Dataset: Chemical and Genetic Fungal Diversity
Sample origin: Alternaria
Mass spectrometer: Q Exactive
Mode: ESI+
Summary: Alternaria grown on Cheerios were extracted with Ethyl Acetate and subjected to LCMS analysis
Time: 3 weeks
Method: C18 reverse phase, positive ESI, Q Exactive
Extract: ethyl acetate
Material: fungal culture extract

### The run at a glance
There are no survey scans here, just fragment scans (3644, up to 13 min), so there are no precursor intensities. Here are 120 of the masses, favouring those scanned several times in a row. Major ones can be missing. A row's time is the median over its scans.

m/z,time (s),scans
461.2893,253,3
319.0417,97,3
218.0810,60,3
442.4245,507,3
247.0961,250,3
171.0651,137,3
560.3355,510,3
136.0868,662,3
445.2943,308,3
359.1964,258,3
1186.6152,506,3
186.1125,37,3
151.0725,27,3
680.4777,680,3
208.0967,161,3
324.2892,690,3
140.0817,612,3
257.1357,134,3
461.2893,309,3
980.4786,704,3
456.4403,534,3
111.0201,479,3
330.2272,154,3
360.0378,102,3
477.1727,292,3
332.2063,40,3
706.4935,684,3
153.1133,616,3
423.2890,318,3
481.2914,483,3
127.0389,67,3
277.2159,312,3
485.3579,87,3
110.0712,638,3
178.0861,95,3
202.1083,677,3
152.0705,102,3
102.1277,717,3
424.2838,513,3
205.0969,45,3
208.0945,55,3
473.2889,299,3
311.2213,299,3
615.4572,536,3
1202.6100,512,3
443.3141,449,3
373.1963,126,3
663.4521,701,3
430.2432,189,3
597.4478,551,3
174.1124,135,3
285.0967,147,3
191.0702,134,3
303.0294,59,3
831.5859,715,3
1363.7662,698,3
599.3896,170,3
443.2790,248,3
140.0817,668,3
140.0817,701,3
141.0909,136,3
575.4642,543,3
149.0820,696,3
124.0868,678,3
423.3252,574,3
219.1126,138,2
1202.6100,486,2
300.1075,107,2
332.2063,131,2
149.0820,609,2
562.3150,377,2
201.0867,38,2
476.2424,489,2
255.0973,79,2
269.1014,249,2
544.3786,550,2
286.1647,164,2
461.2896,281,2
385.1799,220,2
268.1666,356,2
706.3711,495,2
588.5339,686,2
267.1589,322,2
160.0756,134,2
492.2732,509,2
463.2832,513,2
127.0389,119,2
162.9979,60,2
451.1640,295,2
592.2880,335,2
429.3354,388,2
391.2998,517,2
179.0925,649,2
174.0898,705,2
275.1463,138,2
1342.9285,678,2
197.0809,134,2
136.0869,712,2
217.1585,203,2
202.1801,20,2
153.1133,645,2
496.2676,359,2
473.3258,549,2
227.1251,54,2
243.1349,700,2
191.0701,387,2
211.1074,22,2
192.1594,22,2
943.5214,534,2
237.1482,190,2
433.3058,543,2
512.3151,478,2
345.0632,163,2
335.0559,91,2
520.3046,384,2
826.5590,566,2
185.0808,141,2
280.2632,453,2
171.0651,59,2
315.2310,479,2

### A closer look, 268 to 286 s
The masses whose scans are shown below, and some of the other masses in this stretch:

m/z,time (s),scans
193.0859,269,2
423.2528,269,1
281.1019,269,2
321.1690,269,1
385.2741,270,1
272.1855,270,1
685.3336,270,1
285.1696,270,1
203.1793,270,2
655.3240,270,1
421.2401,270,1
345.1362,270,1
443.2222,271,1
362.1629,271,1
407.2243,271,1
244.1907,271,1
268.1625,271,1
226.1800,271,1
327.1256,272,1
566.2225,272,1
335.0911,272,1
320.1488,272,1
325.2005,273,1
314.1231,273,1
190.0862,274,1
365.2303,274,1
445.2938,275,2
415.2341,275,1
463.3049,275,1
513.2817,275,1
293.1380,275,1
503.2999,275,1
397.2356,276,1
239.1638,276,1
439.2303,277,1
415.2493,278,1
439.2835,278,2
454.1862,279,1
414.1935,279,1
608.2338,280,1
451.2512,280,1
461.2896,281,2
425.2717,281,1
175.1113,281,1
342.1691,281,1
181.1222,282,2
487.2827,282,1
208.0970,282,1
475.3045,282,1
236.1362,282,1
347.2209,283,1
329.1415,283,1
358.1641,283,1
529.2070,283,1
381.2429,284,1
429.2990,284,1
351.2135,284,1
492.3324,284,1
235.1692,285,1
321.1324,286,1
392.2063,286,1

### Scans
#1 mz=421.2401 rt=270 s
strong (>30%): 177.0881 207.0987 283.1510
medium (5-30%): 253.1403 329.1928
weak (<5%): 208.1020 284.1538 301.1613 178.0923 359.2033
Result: Likely COCOCN(COC)c1nc(N(COC)COC)nc(N(COC)COC)n1 (C16H32N6O7, [M+H]+). Confidence 0.76. Likely class: Organonitrogen compounds.
Ranked candidates for C16H32N6O7 [M+H]+: COCOCN(COC)c1nc(N(COC)COC)nc(N(COC)COC)n1: 0.76; none of these: 0.24
Annotated peaks: 177.0881 = C7H9N6+; 207.0987 = C8H11N6O+; 329.1928 = C13H25N6O4+ loss of C3H8O3

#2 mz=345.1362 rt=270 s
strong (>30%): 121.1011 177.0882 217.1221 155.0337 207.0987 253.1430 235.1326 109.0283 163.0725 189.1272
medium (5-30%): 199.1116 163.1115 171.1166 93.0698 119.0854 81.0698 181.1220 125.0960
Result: Tentative composition C16H25O6S+. Another ion of the same compound would help confirm this. Confidence 0.74.
Annotated peaks: 81.0698 = C6H9+; 93.0698 = C7H9+; 109.0283 = C6H5O2+; 119.0854 = C9H11+; 125.0960 = C8H13O+; 155.0337 = C7H7O4+ loss of C9H18O2S; 163.1115 = C11H15O+ loss of C5H10O5S; 171.1166 = C13H15+; 181.1220 = C11H17O2+ loss of C5H8O4S; 189.1272 = C13H17O+ loss of C3H8O5S; 199.1116 = C14H15O+; 217.1221 = C14H17O2+; 235.1326 = C14H19O3+ loss of C2H6O3S; 253.1430 = C14H21O4+ loss of C2H4O2S

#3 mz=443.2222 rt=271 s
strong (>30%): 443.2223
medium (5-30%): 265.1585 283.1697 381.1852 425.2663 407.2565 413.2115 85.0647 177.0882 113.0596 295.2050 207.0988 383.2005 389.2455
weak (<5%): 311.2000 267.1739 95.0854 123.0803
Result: Appears at about the same time as scan 1, and together they fit one molecule, C16H32N6O7, as [M+H]+ there and [M+Na]+ here. So this ion is probably C16H32N6NaO7+.
Annotated peaks: 85.0647 = C5H9O+; 95.0854 = C7H11+; 113.0596 = C6H9O2+; 123.0803 = C8H11O+; 381.1852 = C14H26N6NaO5+ loss of C2H6O2; 383.2005 = C14H28N6NaO5+ loss of C2H4O2; 413.2115 = C15H30N6NaO6+ loss of CH2O; 443.2223 = precursor

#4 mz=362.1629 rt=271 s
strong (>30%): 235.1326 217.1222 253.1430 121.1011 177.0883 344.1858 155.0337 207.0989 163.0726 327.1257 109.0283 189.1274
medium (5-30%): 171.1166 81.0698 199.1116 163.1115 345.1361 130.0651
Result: Losses from the precursor: NH3 to 345.1361, H2O + NH3 to 327.1257. Low-mass fragments fit 171.1166 C13H15+, 163.1115 C11H15O+, 155.0337 C7H7O4+, 130.0651 C9H8N+, 109.0283 C6H5O2+, 81.0698 C6H9+. Possible markers: 130.0651 (indole methylene). Candidate ion formulas, none certain: C16H28NO6S+, score 0.33. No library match.

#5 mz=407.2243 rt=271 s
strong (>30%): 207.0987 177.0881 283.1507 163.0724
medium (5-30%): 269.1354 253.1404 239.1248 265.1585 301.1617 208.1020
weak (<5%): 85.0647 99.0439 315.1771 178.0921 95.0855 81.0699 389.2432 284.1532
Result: Ion C15H31N6O7+, likely [M+H]+ of C15H30N6O7; structure open. Confidence 0.75.
Ranked candidates for C15H30N6O7 [M+H]+: COCOCN(COC)c1nc(N(CO)COC)nc(N(COC)COC)n1: 0.49; none of these: 0.51
Annotated peaks: 85.0647 = C5H9O+; 99.0439 = C5H7O2+; 163.0724 = C6H7N6+; 177.0881 = C7H9N6+; 207.0987 = C8H11N6O+; 301.1617 = C11H21N6O4+ loss of C4H10O3

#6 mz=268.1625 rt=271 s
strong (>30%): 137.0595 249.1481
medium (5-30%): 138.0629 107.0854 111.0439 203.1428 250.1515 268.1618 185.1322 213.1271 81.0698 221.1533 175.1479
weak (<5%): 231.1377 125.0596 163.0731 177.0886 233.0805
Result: Low-mass fragments fit 81.0698 C6H9+. No formula scored well. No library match.

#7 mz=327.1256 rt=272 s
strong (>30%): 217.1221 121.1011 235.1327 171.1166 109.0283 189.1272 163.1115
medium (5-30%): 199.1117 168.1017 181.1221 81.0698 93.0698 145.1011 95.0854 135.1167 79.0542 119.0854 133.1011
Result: Tentative composition C16H23O5S+. Confidence 0.78.
Annotated peaks: 79.0542 = C6H7+; 81.0698 = C6H9+; 93.0698 = C7H9+; 95.0854 = C7H11+; 109.0283 = C6H5O2+; 119.0854 = C9H11+; 133.1011 = C10H13+ loss of C6H10O5S; 135.1167 = C10H15+ loss of C6H8O5S; 145.1011 = C11H13+ loss of C5H10O5S; 163.1115 = C11H15O+ loss of C5H8O4S; 171.1166 = C13H15+ loss of C3H8O5S; 181.1221 = C11H17O2+ loss of C5H6O3S; 189.1272 = C13H17O+ loss of C3H6O4S; 199.1117 = C14H15O+; 217.1221 = C14H17O2+ loss of C2H6O3S; 235.1327 = C14H19O3+ loss of C2H4O2S

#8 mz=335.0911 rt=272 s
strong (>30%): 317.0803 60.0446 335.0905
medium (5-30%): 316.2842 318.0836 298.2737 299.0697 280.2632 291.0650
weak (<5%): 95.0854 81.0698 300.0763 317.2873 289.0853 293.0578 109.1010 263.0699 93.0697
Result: Ion C20H15O5+, likely [M+H]+ of C20H14O5; structure open. Confidence 0.83.
Ranked candidates for C20H14O5 [M+H]+: O=C1C=Cc2c3c4c(c(O)ccc4c4ccc(O)c1c24)C(O)CC3O (in silico): 0.13; O=C1CC2C(=C3c4c2ccc(O)c4C(=O)CC3O)c2cccc(O)c21 (in silico): 0.04; none of these: 0.83
Annotated peaks: 291.0650 = C18H11O4+ loss of C2H4O; 299.0697 = C20H11O3+ loss of 2 H2O; 317.0803 = C20H13O4+ loss of H2O; 335.0905 = precursor

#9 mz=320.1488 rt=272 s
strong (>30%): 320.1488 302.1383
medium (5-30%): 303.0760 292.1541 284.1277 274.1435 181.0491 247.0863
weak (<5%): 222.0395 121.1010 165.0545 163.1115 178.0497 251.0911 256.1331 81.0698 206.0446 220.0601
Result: Ion C17H22NO5+, likely [M+H]+ of C17H21NO5; structure open. Confidence 0.84.
Ranked candidates for C17H21NO5 [M+H]+: Iqalisetin B, CC1NC(=O)C(=C(O)C2C(C)C=CC3CC(=O)C(O)CC32)C1=O: 0.08; Microansamycin B, CC1CC2OC2CCC2CC(=O)C=C3NC(=O)C(C)(C1=O)C32O: 0.06; none of these: 0.86
Annotated peaks: 81.0698 = C6H9+; 163.1115 = C11H15O+ loss of C6H7NO4; 165.0545 = C9H9O3+ loss of C8H13NO2; 178.0497 = C9H8NO3+ loss of C8H14O2; 181.0491 = C9H9O4+ loss of C8H13NO; 206.0446 = C10H8NO4+ loss of C7H14O; 220.0601 = C11H10NO4+ loss of C6H12O; 222.0395 = C10H8NO5+ loss of C7H14; 251.0911 = C13H15O5+ loss of C4H7N; 256.1331 = C16H18NO2+ loss of CH2O2 + H2O; 274.1435 = C16H20NO3+ loss of CH2O2; 284.1277 = C17H18NO3+ loss of 2 H2O; 292.1541 = C16H22NO4+ loss of CO; 302.1383 = C17H20NO4+ loss of H2O; 320.1488 = precursor

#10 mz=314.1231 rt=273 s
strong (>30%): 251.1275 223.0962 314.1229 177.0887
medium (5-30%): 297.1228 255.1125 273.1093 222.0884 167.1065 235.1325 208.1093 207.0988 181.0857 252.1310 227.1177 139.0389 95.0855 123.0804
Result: Tentative composition C14H20NO7+. Another ion of the same compound would help confirm this.

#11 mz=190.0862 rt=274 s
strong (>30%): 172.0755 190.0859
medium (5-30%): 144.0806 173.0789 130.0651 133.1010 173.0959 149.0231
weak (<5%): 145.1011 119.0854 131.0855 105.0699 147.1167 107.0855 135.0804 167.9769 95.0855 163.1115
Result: Composition C11H12NO2+; not identified further. This scan alone may not settle the call. Confidence 0.91.
Annotated peaks: 119.0854 = C9H11+ loss of C2HNO2; 130.0651 = C9H8N+ loss of C2H4O2; 131.0855 = C10H11+ loss of CHNO2; 144.0806 = C10H10N+ loss of CH2O2; 172.0755 = C11H10NO+ loss of H2O; 190.0859 = precursor

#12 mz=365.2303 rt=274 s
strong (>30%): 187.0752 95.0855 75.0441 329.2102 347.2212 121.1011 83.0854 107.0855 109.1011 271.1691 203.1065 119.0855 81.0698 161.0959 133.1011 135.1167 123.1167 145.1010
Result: Tentative composition C21H33O5+. This scan alone may not settle the call. Confidence 0.74.
Annotated peaks: 75.0441 = C3H7O2+; 81.0698 = C6H9+; 83.0854 = C6H11+; 95.0855 = C7H11+; 107.0855 = C8H11+; 109.1011 = C8H13+; 119.0855 = C9H11+; 123.1167 = C9H15+; 133.1011 = C10H13+; 135.1167 = C10H15+; 145.1010 = C11H13+; 161.0959 = C11H13O+; 187.0752 = C12H11O2+; 203.1065 = C13H15O2+ loss of C8H18O3; 271.1691 = C18H23O2+; 329.2102 = C21H29O3+ loss of 2 H2O; 347.2212 = C21H31O4+ loss of H2O

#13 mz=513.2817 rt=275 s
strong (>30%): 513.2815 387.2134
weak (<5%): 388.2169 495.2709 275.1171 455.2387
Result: Ion C28H42NaO7+, likely [M+Na]+ of C28H42O7; structure open. Confidence 0.78.
Annotated peaks: 387.2134 = C21H32NaO5+ loss of C7H10O2; 513.2815 = precursor

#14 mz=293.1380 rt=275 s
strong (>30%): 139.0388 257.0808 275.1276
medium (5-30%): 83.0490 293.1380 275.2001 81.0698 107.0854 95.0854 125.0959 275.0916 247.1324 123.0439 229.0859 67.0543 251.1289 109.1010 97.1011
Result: Composition C16H21O5+; not identified further. Confidence 0.98.
Annotated peaks: 67.0543 = C5H7+; 81.0698 = C6H9+; 83.0490 = C5H7O+; 95.0854 = C7H11+ loss of C9H10O5; 97.1011 = C7H13+ loss of C9H8O5; 107.0854 = C8H11+ loss of C8H10O5; 109.1010 = C8H13+ loss of C8H8O5; 123.0439 = C7H7O2+ loss of C9H14O3; 125.0959 = C8H13O+ loss of C8H8O4; 139.0388 = C7H7O3+ loss of C9H14O2; 229.0859 = C14H13O3+; 247.1324 = C15H19O3+ loss of CH2O2; 275.1276 = C16H19O4+ loss of H2O; 293.1380 = precursor

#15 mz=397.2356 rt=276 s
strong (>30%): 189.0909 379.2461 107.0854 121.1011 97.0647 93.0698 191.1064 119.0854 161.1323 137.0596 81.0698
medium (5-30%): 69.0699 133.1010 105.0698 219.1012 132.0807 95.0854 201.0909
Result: Tentative composition C25H33O4+. Possibly formed in the source. Confidence 0.62.
Annotated peaks: 69.0699 = C5H9+; 81.0698 = C6H9+; 93.0698 = C7H9+; 95.0854 = C7H11+; 97.0647 = C6H9O+; 105.0698 = C8H9+; 107.0854 = C8H11+; 119.0854 = C9H11+; 133.1010 = C10H13+; 137.0596 = C8H9O2+; 161.1323 = C12H17+; 189.0909 = C12H13O2+; 191.1064 = C12H15O2+; 201.0909 = C13H13O2+ loss of C12H20O2; 219.1012 = C13H15O3+ loss of C12H18O

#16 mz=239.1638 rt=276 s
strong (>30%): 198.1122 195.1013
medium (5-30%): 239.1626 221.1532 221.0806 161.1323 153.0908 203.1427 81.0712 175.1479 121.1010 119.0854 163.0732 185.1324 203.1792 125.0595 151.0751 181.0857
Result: Tentative composition C14H23O3+. Much of the strong signal is not assigned to this ion.

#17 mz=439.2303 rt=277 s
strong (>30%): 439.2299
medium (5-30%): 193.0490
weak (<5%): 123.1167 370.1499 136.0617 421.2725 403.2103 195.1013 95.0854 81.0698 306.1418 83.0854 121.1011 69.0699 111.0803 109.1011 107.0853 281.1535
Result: Tentative composition C21H36NaO8+. Another ion of the same compound would help confirm this. Confidence 0.71.
Annotated peaks: 69.0699 = C5H9+; 81.0698 = C6H9+; 83.0854 = C6H11+; 95.0854 = C7H11+; 107.0853 = C8H11+; 109.1011 = C8H13+; 111.0803 = C7H11O+; 123.1167 = C9H15+; 193.0490 = C10H9O4+; 195.1013 = C11H15O3+; 281.1535 = C19H21O2+; 439.2299 = precursor

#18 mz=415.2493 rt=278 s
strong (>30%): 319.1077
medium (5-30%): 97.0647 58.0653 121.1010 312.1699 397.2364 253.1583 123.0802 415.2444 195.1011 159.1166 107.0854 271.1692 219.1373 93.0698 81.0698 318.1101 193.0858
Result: Low-mass fragments fit 159.1166 C12H15+, 123.0802 C8H11O+, 107.0854 C8H11+, 97.0647 C6H9O+, 93.0698 C7H9+, 81.0698 C6H9+, 58.0653 C3H8N+. No formula scored well. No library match.

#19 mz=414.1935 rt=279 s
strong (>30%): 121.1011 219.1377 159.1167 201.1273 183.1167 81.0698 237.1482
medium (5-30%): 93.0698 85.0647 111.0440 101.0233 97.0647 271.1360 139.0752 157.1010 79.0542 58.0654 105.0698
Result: Tentative composition C20H32NO6S+. Confidence 0.63.
Annotated peaks: 79.0542 = C6H7+; 81.0698 = C6H9+; 85.0647 = C5H9O+; 93.0698 = C7H9+; 97.0647 = C6H9O+; 101.0233 = C4H5O3+; 105.0698 = C8H9+; 111.0440 = C6H7O2+; 139.0752 = C8H11O2+; 157.1010 = C12H13+; 159.1167 = C12H15+; 183.1167 = C14H15+; 201.1273 = C14H17O+; 219.1377 = C14H19O2+ loss of C6H13NO4S; 237.1482 = C14H21O3+ loss of C6H11NO3S; 271.1360 = C14H23O3S+ loss of C6H9NO3

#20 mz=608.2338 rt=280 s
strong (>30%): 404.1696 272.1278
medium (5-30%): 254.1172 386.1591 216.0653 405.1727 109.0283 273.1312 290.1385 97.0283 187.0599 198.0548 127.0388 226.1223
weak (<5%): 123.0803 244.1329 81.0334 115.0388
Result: Low-mass fragments fit 127.0388 C6H7O3+, 109.0283 C6H5O2+, 97.0283 C5H5O2+. Candidate ion formulas, none certain: C29H38NO13+, score 0.49. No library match.

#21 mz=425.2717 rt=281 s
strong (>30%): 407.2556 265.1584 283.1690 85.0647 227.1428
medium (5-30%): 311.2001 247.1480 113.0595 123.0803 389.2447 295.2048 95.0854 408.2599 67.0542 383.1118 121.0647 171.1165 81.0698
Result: Low-mass fragments fit 171.1165 C13H15+, 123.0803 C8H11O+, 121.0647 C8H9O+, 113.0595 C6H9O2+, 95.0854 C7H11+, 85.0647 C5H9O+, 81.0698 C6H9+, 67.0542 C5H7+. No formula scored well. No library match.

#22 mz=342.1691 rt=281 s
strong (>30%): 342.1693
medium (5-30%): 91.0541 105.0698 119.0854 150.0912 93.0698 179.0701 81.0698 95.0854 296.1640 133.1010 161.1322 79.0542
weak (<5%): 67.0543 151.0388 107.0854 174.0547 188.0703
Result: Composition C20H24NO4+; not identified further. Confidence 0.99.
Annotated peaks: 67.0543 = C5H7+; 79.0542 = C6H7+; 81.0698 = C6H9+; 91.0541 = C7H7+; 93.0698 = C7H9+; 95.0854 = C7H11+; 105.0698 = C8H9+; 107.0854 = C8H11+; 119.0854 = C9H11+; 133.1010 = C10H13+; 150.0912 = C9H12NO+ loss of C11H12O3; 151.0388 = C8H7O3+ loss of C12H17NO; 161.1322 = C12H17+ loss of C8H7NO4; 174.0547 = C10H8NO2+ loss of C10H16O2; 179.0701 = C10H11O3+ loss of C10H13NO; 188.0703 = C11H10NO2+ loss of C9H14O2; 296.1640 = C19H22NO2+ loss of CH2O2; 342.1693 = precursor

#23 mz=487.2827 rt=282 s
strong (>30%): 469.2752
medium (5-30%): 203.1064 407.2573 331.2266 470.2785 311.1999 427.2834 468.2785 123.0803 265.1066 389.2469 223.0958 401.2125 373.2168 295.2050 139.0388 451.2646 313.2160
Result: Low-mass fragments fit 139.0388 C7H7O3+, 123.0803 C8H11O+. No formula scored well. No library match.

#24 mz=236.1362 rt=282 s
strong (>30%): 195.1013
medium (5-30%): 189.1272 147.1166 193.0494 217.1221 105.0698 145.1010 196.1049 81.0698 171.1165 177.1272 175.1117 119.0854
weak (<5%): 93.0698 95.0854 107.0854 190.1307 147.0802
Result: Low-mass fragments fit 81.0698 C6H9+. No formula scored well. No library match.

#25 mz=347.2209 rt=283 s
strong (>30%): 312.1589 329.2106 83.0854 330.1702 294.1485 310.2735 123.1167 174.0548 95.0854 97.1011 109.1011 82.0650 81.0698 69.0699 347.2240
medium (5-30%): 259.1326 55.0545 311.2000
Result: Ion C21H31O4+, likely [M+H]+ of C21H30O4; structure open. Confidence 0.81.
Annotated peaks: 55.0545 = C4H7+; 69.0699 = C5H9+; 81.0698 = C6H9+; 83.0854 = C6H11+; 95.0854 = C7H11+; 97.1011 = C7H13+; 109.1011 = C8H13+; 123.1167 = C9H15+; 259.1326 = C16H19O3+ loss of C5H12O; 311.2000 = C21H27O2+ loss of 2 H2O; 329.2106 = C21H29O3+ loss of H2O; 347.2240 = precursor

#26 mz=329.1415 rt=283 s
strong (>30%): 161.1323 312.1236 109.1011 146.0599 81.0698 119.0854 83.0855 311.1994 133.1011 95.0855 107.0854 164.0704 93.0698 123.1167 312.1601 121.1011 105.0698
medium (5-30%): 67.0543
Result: Low-mass fragments fit 161.1323 C12H17+, 133.1011 C10H13+, 123.1167 C9H15+, 119.0854 C9H11+, 109.1011 C8H13+, 107.0854 C8H11+, 105.0698 C8H9+, 95.0855 C7H11+, 93.0698 C7H9+, 83.0855 C6H11+, 81.0698 C6H9+, 67.0543 C5H7+. No formula scored well. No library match.

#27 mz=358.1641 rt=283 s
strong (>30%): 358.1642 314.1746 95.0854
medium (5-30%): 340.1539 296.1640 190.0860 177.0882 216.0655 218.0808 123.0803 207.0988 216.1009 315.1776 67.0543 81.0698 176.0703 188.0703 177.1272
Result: Composition C20H24NO5+; not identified further. Confidence 1.00.
Annotated peaks: 67.0543 = C5H7+; 81.0698 = C6H9+; 95.0854 = C7H11+; 123.0803 = C8H11O+; 176.0703 = C10H10NO2+ loss of C10H14O3; 177.1272 = C12H17O+ loss of C8H7NO4; 188.0703 = C11H10NO2+ loss of C9H14O3; 190.0860 = C11H12NO2+ loss of C9H12O3; 216.0655 = C12H10NO3+ loss of C8H14O2; 216.1009 = C13H14NO2+ loss of C7H10O3; 218.0808 = C12H12NO3+ loss of C8H12O2; 296.1640 = C19H22NO2+ loss of CH2O3; 314.1746 = C19H24NO3+ loss of CO2; 340.1539 = C20H22NO4+ loss of H2O; 358.1642 = precursor

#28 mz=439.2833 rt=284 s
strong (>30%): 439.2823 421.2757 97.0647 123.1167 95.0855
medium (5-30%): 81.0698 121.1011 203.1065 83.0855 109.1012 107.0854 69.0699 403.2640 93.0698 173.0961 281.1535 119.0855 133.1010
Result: Composition C28H39O4+; not identified further. Confidence 0.98.
Annotated peaks: 69.0699 = C5H9+; 81.0698 = C6H9+; 83.0855 = C6H11+; 93.0698 = C7H9+; 95.0855 = C7H11+; 97.0647 = C6H9O+; 107.0854 = C8H11+; 109.1012 = C8H13+; 119.0855 = C9H11+; 123.1167 = C9H15+; 133.1010 = C10H13+; 173.0961 = C12H13O+; 203.1065 = C13H15O2+; 281.1535 = C19H21O2+ loss of C9H18O2; 403.2640 = C28H35O2+ loss of 2 H2O; 439.2823 = precursor

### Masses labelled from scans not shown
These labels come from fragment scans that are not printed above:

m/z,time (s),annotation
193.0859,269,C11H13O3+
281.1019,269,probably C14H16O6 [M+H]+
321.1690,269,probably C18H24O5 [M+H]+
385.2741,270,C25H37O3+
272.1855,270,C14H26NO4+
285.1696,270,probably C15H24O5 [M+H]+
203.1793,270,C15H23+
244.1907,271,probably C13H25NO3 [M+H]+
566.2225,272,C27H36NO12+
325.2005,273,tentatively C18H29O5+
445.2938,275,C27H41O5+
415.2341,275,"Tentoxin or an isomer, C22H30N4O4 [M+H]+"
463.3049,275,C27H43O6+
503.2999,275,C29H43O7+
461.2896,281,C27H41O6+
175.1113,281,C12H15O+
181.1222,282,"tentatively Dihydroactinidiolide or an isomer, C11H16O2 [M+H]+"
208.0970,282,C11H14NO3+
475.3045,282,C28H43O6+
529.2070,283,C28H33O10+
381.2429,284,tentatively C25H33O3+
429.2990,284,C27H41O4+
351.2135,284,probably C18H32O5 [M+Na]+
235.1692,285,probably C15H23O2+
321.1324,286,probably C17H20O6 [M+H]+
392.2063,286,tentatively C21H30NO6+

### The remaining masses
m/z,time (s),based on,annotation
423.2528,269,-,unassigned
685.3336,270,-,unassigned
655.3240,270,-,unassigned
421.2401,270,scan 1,"likely COCOCN(COC)c1nc(N(COC)COC)nc(N(COC)COC)n1, C16H32N6O7 [M+H]+, usually a lab contaminant"
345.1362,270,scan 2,tentatively C16H25O6S+
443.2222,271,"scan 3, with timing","probably [M+Na]+ of the molecule that gives 421.2401 (likely COCOCN(COC)c1nc(N(COC)COC)nc(N(COC)COC)n1), usually a lab contaminant"
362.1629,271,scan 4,unassigned
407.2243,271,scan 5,probably C15H30N6O7 [M+H]+
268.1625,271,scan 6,unassigned
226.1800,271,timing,probably [M+H-H2O]+ of the molecule that gives 244.1907 (C13H25NO3)
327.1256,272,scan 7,tentatively C16H23O5S+
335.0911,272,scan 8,probably C20H14O5 [M+H]+
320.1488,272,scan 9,probably C17H21NO5 [M+H]+
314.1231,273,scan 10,tentatively C14H20NO7+
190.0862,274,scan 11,probably C11H12NO2+
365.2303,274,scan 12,tentatively C21H33O5+
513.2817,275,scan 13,probably C28H42O7 [M+Na]+
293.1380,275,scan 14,C16H21O5+
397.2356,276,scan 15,tentatively C25H33O4+
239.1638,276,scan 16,tentatively C14H23O3+ (the spectrum may be mixed)
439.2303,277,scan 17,tentatively C21H36NaO8+
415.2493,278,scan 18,unassigned
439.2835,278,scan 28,C28H39O4+
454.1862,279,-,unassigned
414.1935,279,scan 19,tentatively C20H32NO6S+
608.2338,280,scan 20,unassigned
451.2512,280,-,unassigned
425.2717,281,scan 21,unassigned
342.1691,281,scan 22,C20H24NO4+
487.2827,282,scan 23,unassigned
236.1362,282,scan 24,unassigned
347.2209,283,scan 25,probably C21H30O4 [M+H]+
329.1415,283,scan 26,unassigned
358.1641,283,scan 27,C20H24NO5+
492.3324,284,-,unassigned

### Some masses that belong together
- At 270 s, 2 masses probably come from one molecule, likely COCOCN(COC)c1nc(N(COC)COC)nc(N(COC)COC)n1 (C16H32N6O7), usually a lab contaminant: 421.2401 [M+H]+ and 443.2222 [M+Na]+.
- At 271 s, 2 masses probably come from one molecule, C13H25NO3: 244.1907 [M+H]+ and 226.1800 [M+H-H2O]+.